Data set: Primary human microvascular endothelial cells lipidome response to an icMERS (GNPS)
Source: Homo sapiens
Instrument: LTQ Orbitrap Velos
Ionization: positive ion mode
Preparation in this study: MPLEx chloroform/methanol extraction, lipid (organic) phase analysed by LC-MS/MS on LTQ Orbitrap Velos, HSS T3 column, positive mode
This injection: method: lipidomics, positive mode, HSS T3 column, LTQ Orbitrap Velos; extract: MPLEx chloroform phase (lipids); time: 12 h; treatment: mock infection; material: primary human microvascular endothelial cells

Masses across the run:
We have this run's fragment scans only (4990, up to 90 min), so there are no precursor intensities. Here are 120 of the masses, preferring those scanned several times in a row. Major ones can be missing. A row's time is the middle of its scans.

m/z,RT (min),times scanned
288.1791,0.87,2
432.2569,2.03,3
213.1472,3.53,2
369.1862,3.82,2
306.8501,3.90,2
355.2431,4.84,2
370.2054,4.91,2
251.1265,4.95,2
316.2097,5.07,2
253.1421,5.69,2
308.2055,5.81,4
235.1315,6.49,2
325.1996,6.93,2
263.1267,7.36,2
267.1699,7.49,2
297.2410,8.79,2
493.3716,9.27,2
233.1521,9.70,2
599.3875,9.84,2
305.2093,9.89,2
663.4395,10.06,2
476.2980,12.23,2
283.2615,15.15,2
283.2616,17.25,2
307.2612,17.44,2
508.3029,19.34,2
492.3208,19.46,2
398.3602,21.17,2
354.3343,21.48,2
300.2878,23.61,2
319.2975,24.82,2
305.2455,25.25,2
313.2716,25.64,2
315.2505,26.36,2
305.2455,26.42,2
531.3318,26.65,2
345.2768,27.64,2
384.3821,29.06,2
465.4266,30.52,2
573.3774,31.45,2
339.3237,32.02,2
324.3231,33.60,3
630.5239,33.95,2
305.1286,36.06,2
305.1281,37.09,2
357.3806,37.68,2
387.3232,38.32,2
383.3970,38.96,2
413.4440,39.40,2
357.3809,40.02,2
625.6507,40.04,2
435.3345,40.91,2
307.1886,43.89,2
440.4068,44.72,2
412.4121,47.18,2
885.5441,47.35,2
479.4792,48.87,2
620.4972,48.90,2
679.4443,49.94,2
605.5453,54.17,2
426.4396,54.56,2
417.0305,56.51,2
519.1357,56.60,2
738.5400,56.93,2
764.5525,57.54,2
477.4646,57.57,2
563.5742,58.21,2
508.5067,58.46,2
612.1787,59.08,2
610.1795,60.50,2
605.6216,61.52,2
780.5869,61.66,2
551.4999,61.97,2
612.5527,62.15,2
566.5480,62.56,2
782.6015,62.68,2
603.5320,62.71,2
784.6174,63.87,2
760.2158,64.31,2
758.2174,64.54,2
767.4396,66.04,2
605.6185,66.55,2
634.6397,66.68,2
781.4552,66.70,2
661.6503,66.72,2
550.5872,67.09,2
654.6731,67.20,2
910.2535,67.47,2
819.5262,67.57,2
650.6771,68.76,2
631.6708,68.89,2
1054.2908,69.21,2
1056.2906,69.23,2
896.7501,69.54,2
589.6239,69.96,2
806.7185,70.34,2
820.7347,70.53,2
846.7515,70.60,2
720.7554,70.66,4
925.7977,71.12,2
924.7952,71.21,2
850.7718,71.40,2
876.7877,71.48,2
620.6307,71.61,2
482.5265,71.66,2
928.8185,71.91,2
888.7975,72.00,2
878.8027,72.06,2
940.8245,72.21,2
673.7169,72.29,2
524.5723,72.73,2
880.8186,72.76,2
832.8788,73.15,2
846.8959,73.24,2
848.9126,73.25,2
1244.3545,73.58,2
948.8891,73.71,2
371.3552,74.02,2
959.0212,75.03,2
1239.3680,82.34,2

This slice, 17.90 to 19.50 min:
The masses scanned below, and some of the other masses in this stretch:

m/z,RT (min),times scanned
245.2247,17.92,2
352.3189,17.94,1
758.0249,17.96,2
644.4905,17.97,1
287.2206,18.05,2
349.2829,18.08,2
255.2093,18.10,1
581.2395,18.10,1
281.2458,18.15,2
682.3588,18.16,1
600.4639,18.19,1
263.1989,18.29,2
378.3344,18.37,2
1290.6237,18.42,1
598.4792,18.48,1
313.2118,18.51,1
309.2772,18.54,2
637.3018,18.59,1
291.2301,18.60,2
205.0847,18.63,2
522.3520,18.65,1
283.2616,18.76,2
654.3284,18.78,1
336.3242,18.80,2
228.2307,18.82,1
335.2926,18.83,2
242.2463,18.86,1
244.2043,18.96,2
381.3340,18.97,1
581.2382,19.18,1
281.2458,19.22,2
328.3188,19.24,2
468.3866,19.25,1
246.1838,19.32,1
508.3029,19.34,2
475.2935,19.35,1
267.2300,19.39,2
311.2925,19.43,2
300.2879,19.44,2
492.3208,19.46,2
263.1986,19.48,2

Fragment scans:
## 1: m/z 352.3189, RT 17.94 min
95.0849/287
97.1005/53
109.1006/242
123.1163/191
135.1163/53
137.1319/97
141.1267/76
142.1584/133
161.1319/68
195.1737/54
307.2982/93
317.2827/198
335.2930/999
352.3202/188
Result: Composition C22H42NO2+; not identified further. Estimated probability 0.99.
Annotated peaks:
- 95.0849: C7H11+
- 97.1005: C7H13+
- 109.1006: C8H13+
- 123.1163: C9H15+
- 135.1163: C10H15+
- 137.1319: C10H17+
- 141.1267: C9H17O+
- 142.1584: C9H20N+
- 161.1319: C12H17+
- 195.1737: C13H23O+
- 307.2982: C21H39O+
- 317.2827: C22H37O+
- 335.2930: C22H39O2+
- 352.3202: precursor

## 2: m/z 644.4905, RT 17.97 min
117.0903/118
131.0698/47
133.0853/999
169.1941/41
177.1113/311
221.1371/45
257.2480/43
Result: [M+NH4]+ of C32H66O11; a weak lead is CCCCCCCCCCCCOCCOCCOCCOCCOCCOCCOCCOCCOCCOCCO or something close to it. Estimated probability 0.70.
Annotated peaks:
- 117.0903: C6H13O2+
- 131.0698: C6H11O3+
- 133.0853: C6H13O3+
- 169.1941: C12H25+
- 177.1113: C8H17O4+
- 221.1371: C10H21O5+

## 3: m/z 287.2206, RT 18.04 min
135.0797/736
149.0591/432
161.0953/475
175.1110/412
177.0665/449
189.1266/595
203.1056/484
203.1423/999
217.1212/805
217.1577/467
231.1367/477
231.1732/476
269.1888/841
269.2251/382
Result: Best ion formula, uncertain: C16H31O4+. This scan alone may not settle the call.

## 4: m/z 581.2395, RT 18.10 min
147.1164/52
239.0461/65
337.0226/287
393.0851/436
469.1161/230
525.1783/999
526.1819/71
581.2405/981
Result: Mass differences fit C4H8 to 525.1783. Fragments with one fitting formula: 147.1164 C11H15+.

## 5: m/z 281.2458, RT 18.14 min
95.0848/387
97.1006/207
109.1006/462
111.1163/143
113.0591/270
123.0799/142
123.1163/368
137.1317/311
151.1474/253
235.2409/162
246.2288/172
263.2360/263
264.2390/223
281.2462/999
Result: Composition C18H33O2+; not identified further. Estimated probability 1.00.
Annotated peaks:
- 95.0848: C7H11+
- 97.1006: C7H13+
- 109.1006: C8H13+
- 111.1163: C8H15+
- 113.0591: C6H9O2+
- 123.0799: C8H11O+
- 123.1163: C9H15+
- 137.1317: C10H17+
- 151.1474: C11H19+
- 235.2409: C17H31+
- 263.2360: C18H31O+
- 281.2462: precursor

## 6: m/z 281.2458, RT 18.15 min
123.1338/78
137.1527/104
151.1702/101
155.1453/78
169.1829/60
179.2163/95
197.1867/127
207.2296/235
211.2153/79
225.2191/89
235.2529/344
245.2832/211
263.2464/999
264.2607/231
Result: Composition C18H33O2+; not identified further. This scan alone may not settle the call. Some main peaks are unassigned, so the spectrum may be mixed.

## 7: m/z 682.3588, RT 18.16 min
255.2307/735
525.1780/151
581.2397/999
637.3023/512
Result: Mass differences fit C2H7N to 637.3023. Ranked ion formulas (unconfirmed): C31H56NO15+ 0.50. If C31H56NO15+: assigned ions: 637.3023 C29H49O15+, 581.2397 C25H41O15+, 525.1780 C21H33O15+, 255.2307 C16H31O2+.

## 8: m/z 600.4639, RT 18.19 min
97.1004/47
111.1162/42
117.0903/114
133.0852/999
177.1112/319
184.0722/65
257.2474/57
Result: [M+NH4]+ of C30H62O10; probably Polidocanol, CCCCCCCCCCCCOCCOCCOCCOCCOCCOCCOCCOCCOCCO or a near isomer. Estimated probability 0.90.
Annotated peaks:
- 97.1004: C7H13+
- 111.1162: C8H15+
- 117.0903: C6H13O2+
- 133.0852: C6H13O3+
- 177.1112: C8H17O4+
- 257.2474: C16H33O2+

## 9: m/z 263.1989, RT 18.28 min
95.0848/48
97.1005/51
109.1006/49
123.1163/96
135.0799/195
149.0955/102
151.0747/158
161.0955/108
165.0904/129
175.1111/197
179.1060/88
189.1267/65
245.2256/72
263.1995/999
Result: Composition C17H27O2+; not identified further. Estimated probability 0.99.
Annotated peaks:
- 95.0848: C7H11+
- 97.1005: C7H13+
- 109.1006: C8H13+
- 123.1163: C9H15+
- 135.0799: C9H11O+
- 149.0955: C10H13O+
- 151.0747: C9H11O2+
- 161.0955: C11H13O+
- 165.0904: C10H13O2+
- 175.1111: C12H15O+
- 179.1060: C11H15O2+
- 189.1267: C13H17O+
- 263.1995: precursor

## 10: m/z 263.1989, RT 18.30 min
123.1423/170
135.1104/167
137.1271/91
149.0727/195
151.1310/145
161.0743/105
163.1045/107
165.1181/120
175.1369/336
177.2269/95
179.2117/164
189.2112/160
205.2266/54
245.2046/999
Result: Composition C17H27O2+; not identified further. This scan alone may not settle the call. Some main peaks are unassigned, so the spectrum may be mixed.

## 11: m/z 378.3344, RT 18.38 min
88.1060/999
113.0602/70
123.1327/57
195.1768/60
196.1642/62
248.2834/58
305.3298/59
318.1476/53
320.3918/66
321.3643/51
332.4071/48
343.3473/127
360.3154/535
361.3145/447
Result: Best ion formula, uncertain: C24H44NO2+. This scan alone may not settle the call. Some main peaks are unassigned, so the spectrum may be mixed.

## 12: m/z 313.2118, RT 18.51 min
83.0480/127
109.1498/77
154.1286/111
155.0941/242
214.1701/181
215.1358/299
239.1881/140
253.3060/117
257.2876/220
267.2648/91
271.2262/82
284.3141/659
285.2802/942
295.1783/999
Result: Composition C19H30NaO2+; not identified further. This ion alone may not settle the call.

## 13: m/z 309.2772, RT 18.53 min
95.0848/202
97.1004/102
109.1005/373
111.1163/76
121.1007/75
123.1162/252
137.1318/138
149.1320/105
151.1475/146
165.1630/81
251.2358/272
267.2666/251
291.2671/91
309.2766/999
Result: Composition C20H37O2+; not identified further. Estimated probability 1.00.
Annotated peaks:
- 95.0848: C7H11+
- 97.1004: C7H13+
- 109.1005: C8H13+
- 111.1163: C8H15+
- 121.1007: C9H13+
- 123.1162: C9H15+
- 137.1318: C10H17+
- 149.1320: C11H17+
- 151.1475: C11H19+
- 165.1630: C12H21+
- 251.2358: C17H31O+
- 267.2666: C18H35O+
- 291.2671: C20H35O+
- 309.2766: precursor

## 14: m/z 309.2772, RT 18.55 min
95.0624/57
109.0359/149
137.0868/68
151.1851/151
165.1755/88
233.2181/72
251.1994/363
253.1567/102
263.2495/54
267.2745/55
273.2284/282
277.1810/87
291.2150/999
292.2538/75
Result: Best ion formula, uncertain: C20H37O2+. Some main peaks are unassigned, so the spectrum may be mixed.

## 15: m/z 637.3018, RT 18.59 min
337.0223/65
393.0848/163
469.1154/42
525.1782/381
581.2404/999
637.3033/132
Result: Mass differences fit C4H8 to 581.2404. Ranked ion formulas (unconfirmed): C29H49O15+ 0.74. The first would be C29H48O15 as [M+H]+. If C29H49O15+: fragments: 581.2404 C25H41O15+, 525.1782 C21H33O15+, 469.1154 C17H25O15+, 393.0848 C11H21O15+.

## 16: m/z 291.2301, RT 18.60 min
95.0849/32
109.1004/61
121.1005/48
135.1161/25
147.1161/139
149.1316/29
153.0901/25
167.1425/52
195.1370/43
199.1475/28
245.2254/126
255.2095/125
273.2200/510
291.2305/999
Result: Ion C19H31O2+, likely [M+H]+ of C19H30O2; structure open. Estimated probability 0.98.
Annotated peaks:
- 95.0849: C7H11+
- 109.1004: C8H13+
- 121.1005: C9H13+
- 135.1161: C10H15+
- 147.1161: C11H15+
- 149.1316: C11H17+
- 153.0901: C9H13O2+
- 167.1425: C11H19O+
- 195.1370: C12H19O2+
- 245.2254: C18H29+
- 255.2095: C19H27+
- 273.2200: C19H29O+
- 291.2305: precursor

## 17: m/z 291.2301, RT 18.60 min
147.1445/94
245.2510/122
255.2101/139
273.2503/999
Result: Composition C19H31O2+; not identified further. This scan alone may not settle the call. Some main peaks are unassigned, so the spectrum may be mixed.

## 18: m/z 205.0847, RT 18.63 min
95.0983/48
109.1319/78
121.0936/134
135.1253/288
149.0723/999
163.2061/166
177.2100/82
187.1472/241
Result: Composition C12H13O3+; not identified further. This scan alone may not settle the call. Some main peaks are unassigned, so the spectrum may be mixed.

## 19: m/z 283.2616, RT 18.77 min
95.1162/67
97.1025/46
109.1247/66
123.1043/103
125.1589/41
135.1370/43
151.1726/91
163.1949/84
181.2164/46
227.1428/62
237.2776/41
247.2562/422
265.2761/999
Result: Composition C18H35O2+; not identified further. This scan alone may not settle the call. Some main peaks are unassigned, so the spectrum may be mixed.

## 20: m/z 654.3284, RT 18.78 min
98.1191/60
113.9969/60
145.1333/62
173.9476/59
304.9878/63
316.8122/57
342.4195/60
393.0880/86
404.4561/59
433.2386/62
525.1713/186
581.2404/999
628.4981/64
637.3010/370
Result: Best ion formula, uncertain: C33H54NO8P2+. This spectrum alone may not be enough to confirm it. Estimated probability 0.68.
Chance of each structure for C33H50O8P2 [M+NH4]+:
- CC(C)(C)c1ccc(OP2(=O)OCC3(CO2)COP(=O)(Oc2ccc(C(C)(C)C)cc2C(C)(C)C)OC3)c(C(C)(C)C)c1 (34%)
- not listed (66%)
Annotated peaks:
- 581.2404: C29H43O8P2+
- 637.3010: C33H51O8P2+

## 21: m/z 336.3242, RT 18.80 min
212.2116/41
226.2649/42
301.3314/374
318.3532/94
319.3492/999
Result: Composition C22H42NO+; not identified further. This scan alone may not settle the call. Some main peaks are unassigned, so the spectrum may be mixed.

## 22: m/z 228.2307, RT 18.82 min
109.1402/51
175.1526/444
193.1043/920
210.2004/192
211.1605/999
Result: Best ion formula, uncertain: C14H30NO+. This scan alone may not settle the call. Some main peaks are unassigned, so the spectrum may be mixed.

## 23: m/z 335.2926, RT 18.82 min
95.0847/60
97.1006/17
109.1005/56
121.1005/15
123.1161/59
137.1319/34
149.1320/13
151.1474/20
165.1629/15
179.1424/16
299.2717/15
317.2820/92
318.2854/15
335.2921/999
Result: Ion C22H39O2+, likely [M+H]+ of C22H38O2; structure open. Estimated probability 0.83.
Annotated peaks:
- 95.0847: C7H11+
- 97.1006: C7H13+
- 109.1005: C8H13+
- 121.1005: C9H13+
- 123.1161: C9H15+
- 137.1319: C10H17+
- 149.1320: C11H17+
- 151.1474: C11H19+
- 165.1629: C12H21+
- 179.1424: C12H19O+
- 299.2717: C22H35+
- 317.2820: C22H37O+
- 335.2921: precursor

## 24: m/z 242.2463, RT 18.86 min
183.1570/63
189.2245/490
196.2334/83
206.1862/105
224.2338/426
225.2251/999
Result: Best ion formula, uncertain: C15H32NO+.

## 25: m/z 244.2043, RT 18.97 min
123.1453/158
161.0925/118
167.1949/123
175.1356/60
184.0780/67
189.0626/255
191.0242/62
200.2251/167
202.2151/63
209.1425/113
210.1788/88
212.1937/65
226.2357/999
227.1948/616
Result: Best ion formula, uncertain: C17H26N+.

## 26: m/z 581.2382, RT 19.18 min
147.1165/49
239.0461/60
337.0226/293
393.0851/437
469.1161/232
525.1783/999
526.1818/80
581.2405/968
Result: Mass differences fit C4H8 to 525.1783. Ranked ion formulas (unconfirmed): C23H42NaO15+ 0.61. The first would be C23H42O15 as [M+Na]+. If C23H42NaO15+: assigned product ions: 525.1783 C19H34NaO15+, 469.1161 C15H26NaO15+, 393.0851 C11H21O15+, 147.1165 C11H15+.

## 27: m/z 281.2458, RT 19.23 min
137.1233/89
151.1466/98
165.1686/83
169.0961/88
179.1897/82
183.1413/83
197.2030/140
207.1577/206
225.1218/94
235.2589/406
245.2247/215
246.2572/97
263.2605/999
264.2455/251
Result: Best ion formula, uncertain: C18H33O2+. Some main peaks are unassigned, so the spectrum may be mixed.

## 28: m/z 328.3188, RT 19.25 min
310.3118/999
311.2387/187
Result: Best ion formula, uncertain: C20H42NO2+.

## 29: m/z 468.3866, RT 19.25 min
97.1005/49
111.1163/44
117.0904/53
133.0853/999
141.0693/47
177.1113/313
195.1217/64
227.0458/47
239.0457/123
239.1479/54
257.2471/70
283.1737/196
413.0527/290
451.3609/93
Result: [M+NH4]+ of C24H50O7; a weak lead is Hexaethylene glycol monododecyl ether, CCCCCCCCCCCCOCCOCCOCCOCCOCCOCCO or something close to it. Estimated probability 0.52. Class: Organooxygen compounds.
Chance of each structure for C24H50O7 [M+NH4]+:
- Hexaethylene glycol monododecyl ether, CCCCCCCCCCCCOCCOCCOCCOCCOCCOCCO (33%)
- not listed (67%)
Annotated peaks:
- 97.1005: C7H13+
- 111.1163: C8H15+
- 117.0904: C6H13O2+
- 141.0693: C11H9+
- 195.1217: C8H19O5+
- 239.1479: C10H23O6+
- 257.2471: C16H33O2+
- 283.1737: C12H27O7+
- 451.3609: C24H51O7+

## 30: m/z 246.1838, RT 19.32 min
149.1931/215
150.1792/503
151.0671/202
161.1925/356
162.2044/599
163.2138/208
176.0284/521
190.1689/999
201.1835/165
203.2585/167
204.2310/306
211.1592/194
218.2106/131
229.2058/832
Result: Best ion formula, uncertain: C16H24NO+.

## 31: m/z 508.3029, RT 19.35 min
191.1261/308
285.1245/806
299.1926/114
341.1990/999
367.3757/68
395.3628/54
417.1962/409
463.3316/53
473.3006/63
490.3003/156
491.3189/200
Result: Composition C31H42NO5+; not identified further. This scan alone may not settle the call. Some main peaks are unassigned, so the spectrum may be mixed.

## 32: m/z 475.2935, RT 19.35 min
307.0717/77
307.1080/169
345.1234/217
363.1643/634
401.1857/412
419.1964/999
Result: Best ion formula, uncertain: C28H44O4P+. Some main peaks are unassigned, so the spectrum may be mixed.

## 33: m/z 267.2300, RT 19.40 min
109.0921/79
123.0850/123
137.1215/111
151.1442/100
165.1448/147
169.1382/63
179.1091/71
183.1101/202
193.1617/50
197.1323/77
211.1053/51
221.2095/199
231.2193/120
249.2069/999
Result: Composition C17H31O2+; not identified further. This scan alone may not settle the call. Some main peaks are unassigned, so the spectrum may be mixed.

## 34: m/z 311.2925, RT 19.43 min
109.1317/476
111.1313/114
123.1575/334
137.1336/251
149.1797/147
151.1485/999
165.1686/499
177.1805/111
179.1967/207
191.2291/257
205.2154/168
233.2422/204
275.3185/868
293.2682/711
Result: Best ion formula, uncertain: C20H39O2+. Some main peaks are unassigned, so the spectrum may be mixed.

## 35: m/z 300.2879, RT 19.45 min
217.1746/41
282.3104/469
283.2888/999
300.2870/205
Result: Composition C18H38NO2+; not identified further.

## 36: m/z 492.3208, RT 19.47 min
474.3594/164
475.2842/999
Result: Best ion formula, uncertain: C28H47NO4P+. This scan alone may not settle the call.

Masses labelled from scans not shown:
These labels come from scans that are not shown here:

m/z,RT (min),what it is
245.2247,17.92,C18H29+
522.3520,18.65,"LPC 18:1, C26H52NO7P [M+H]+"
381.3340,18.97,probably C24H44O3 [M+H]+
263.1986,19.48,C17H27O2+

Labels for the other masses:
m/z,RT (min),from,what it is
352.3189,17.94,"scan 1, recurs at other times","C22H42NO2+ (perhaps background, or a peak's tail)"
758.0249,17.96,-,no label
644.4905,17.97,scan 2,"tentatively CCCCCCCCCCCCOCCOCCOCCOCCOCCOCCOCCOCCOCCOCCO or an isomer, C32H66O11 [M+NH4]+, usually a lab contaminant"
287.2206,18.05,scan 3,tentatively C16H31O4+
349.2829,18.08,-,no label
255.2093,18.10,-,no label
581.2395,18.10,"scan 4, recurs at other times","no label (perhaps background, or a peak's tail)"
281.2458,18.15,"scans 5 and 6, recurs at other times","C18H33O2+ (perhaps background, or a peak's tail)"
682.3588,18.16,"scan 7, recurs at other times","no label (perhaps background, or a peak's tail)"
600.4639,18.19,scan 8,"likely Polidocanol or an isomer, C30H62O10 [M+NH4]+, usually a lab contaminant"
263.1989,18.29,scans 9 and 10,C17H27O2+
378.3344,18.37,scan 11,tentatively C24H44NO2+ (the spectrum may be mixed)
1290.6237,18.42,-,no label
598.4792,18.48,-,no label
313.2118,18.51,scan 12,probably C19H30NaO2+
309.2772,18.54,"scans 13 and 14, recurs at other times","C20H37O2+ (perhaps background, or a peak's tail)"
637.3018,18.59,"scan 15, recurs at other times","no label (perhaps background, or a peak's tail)"
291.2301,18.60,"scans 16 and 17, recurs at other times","probably C19H30O2 [M+H]+ (perhaps background, or a peak's tail)"
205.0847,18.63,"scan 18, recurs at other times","probably C12H13O3+ (the spectrum may be mixed) (perhaps background, or a peak's tail)"
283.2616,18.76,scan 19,probably C18H35O2+ (the spectrum may be mixed)
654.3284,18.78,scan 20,tentatively C33H54NO8P2+
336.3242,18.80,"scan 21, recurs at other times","probably C22H42NO+ (the spectrum may be mixed) (perhaps background, or a peak's tail)"
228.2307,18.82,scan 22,tentatively C14H30NO+ (the spectrum may be mixed)
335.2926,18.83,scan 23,probably C22H38O2 [M+H]+
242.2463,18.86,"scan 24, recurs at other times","tentatively C15H32NO+ (perhaps background, or a peak's tail)"
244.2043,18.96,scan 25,tentatively C17H26N+
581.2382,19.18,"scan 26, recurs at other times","no label (perhaps background, or a peak's tail)"
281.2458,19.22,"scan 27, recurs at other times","tentatively C18H33O2+ (the spectrum may be mixed) (perhaps background, or a peak's tail)"
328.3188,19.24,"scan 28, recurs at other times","tentatively C20H42NO2+ (perhaps background, or a peak's tail)"
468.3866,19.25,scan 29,"tentatively Hexaethylene glycol monododecyl ether or an isomer, C24H50O7 [M+NH4]+, usually a lab contaminant"
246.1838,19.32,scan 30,tentatively C16H24NO+
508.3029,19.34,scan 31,probably C31H42NO5+ (the spectrum may be mixed)
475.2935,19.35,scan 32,tentatively C28H44O4P+ (the spectrum may be mixed)
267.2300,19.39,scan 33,probably C17H31O2+ (the spectrum may be mixed)
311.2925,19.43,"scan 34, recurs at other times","tentatively C20H39O2+ (the spectrum may be mixed) (perhaps background, or a peak's tail)"
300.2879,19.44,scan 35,probably C18H38NO2+
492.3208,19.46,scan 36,tentatively C28H47NO4P+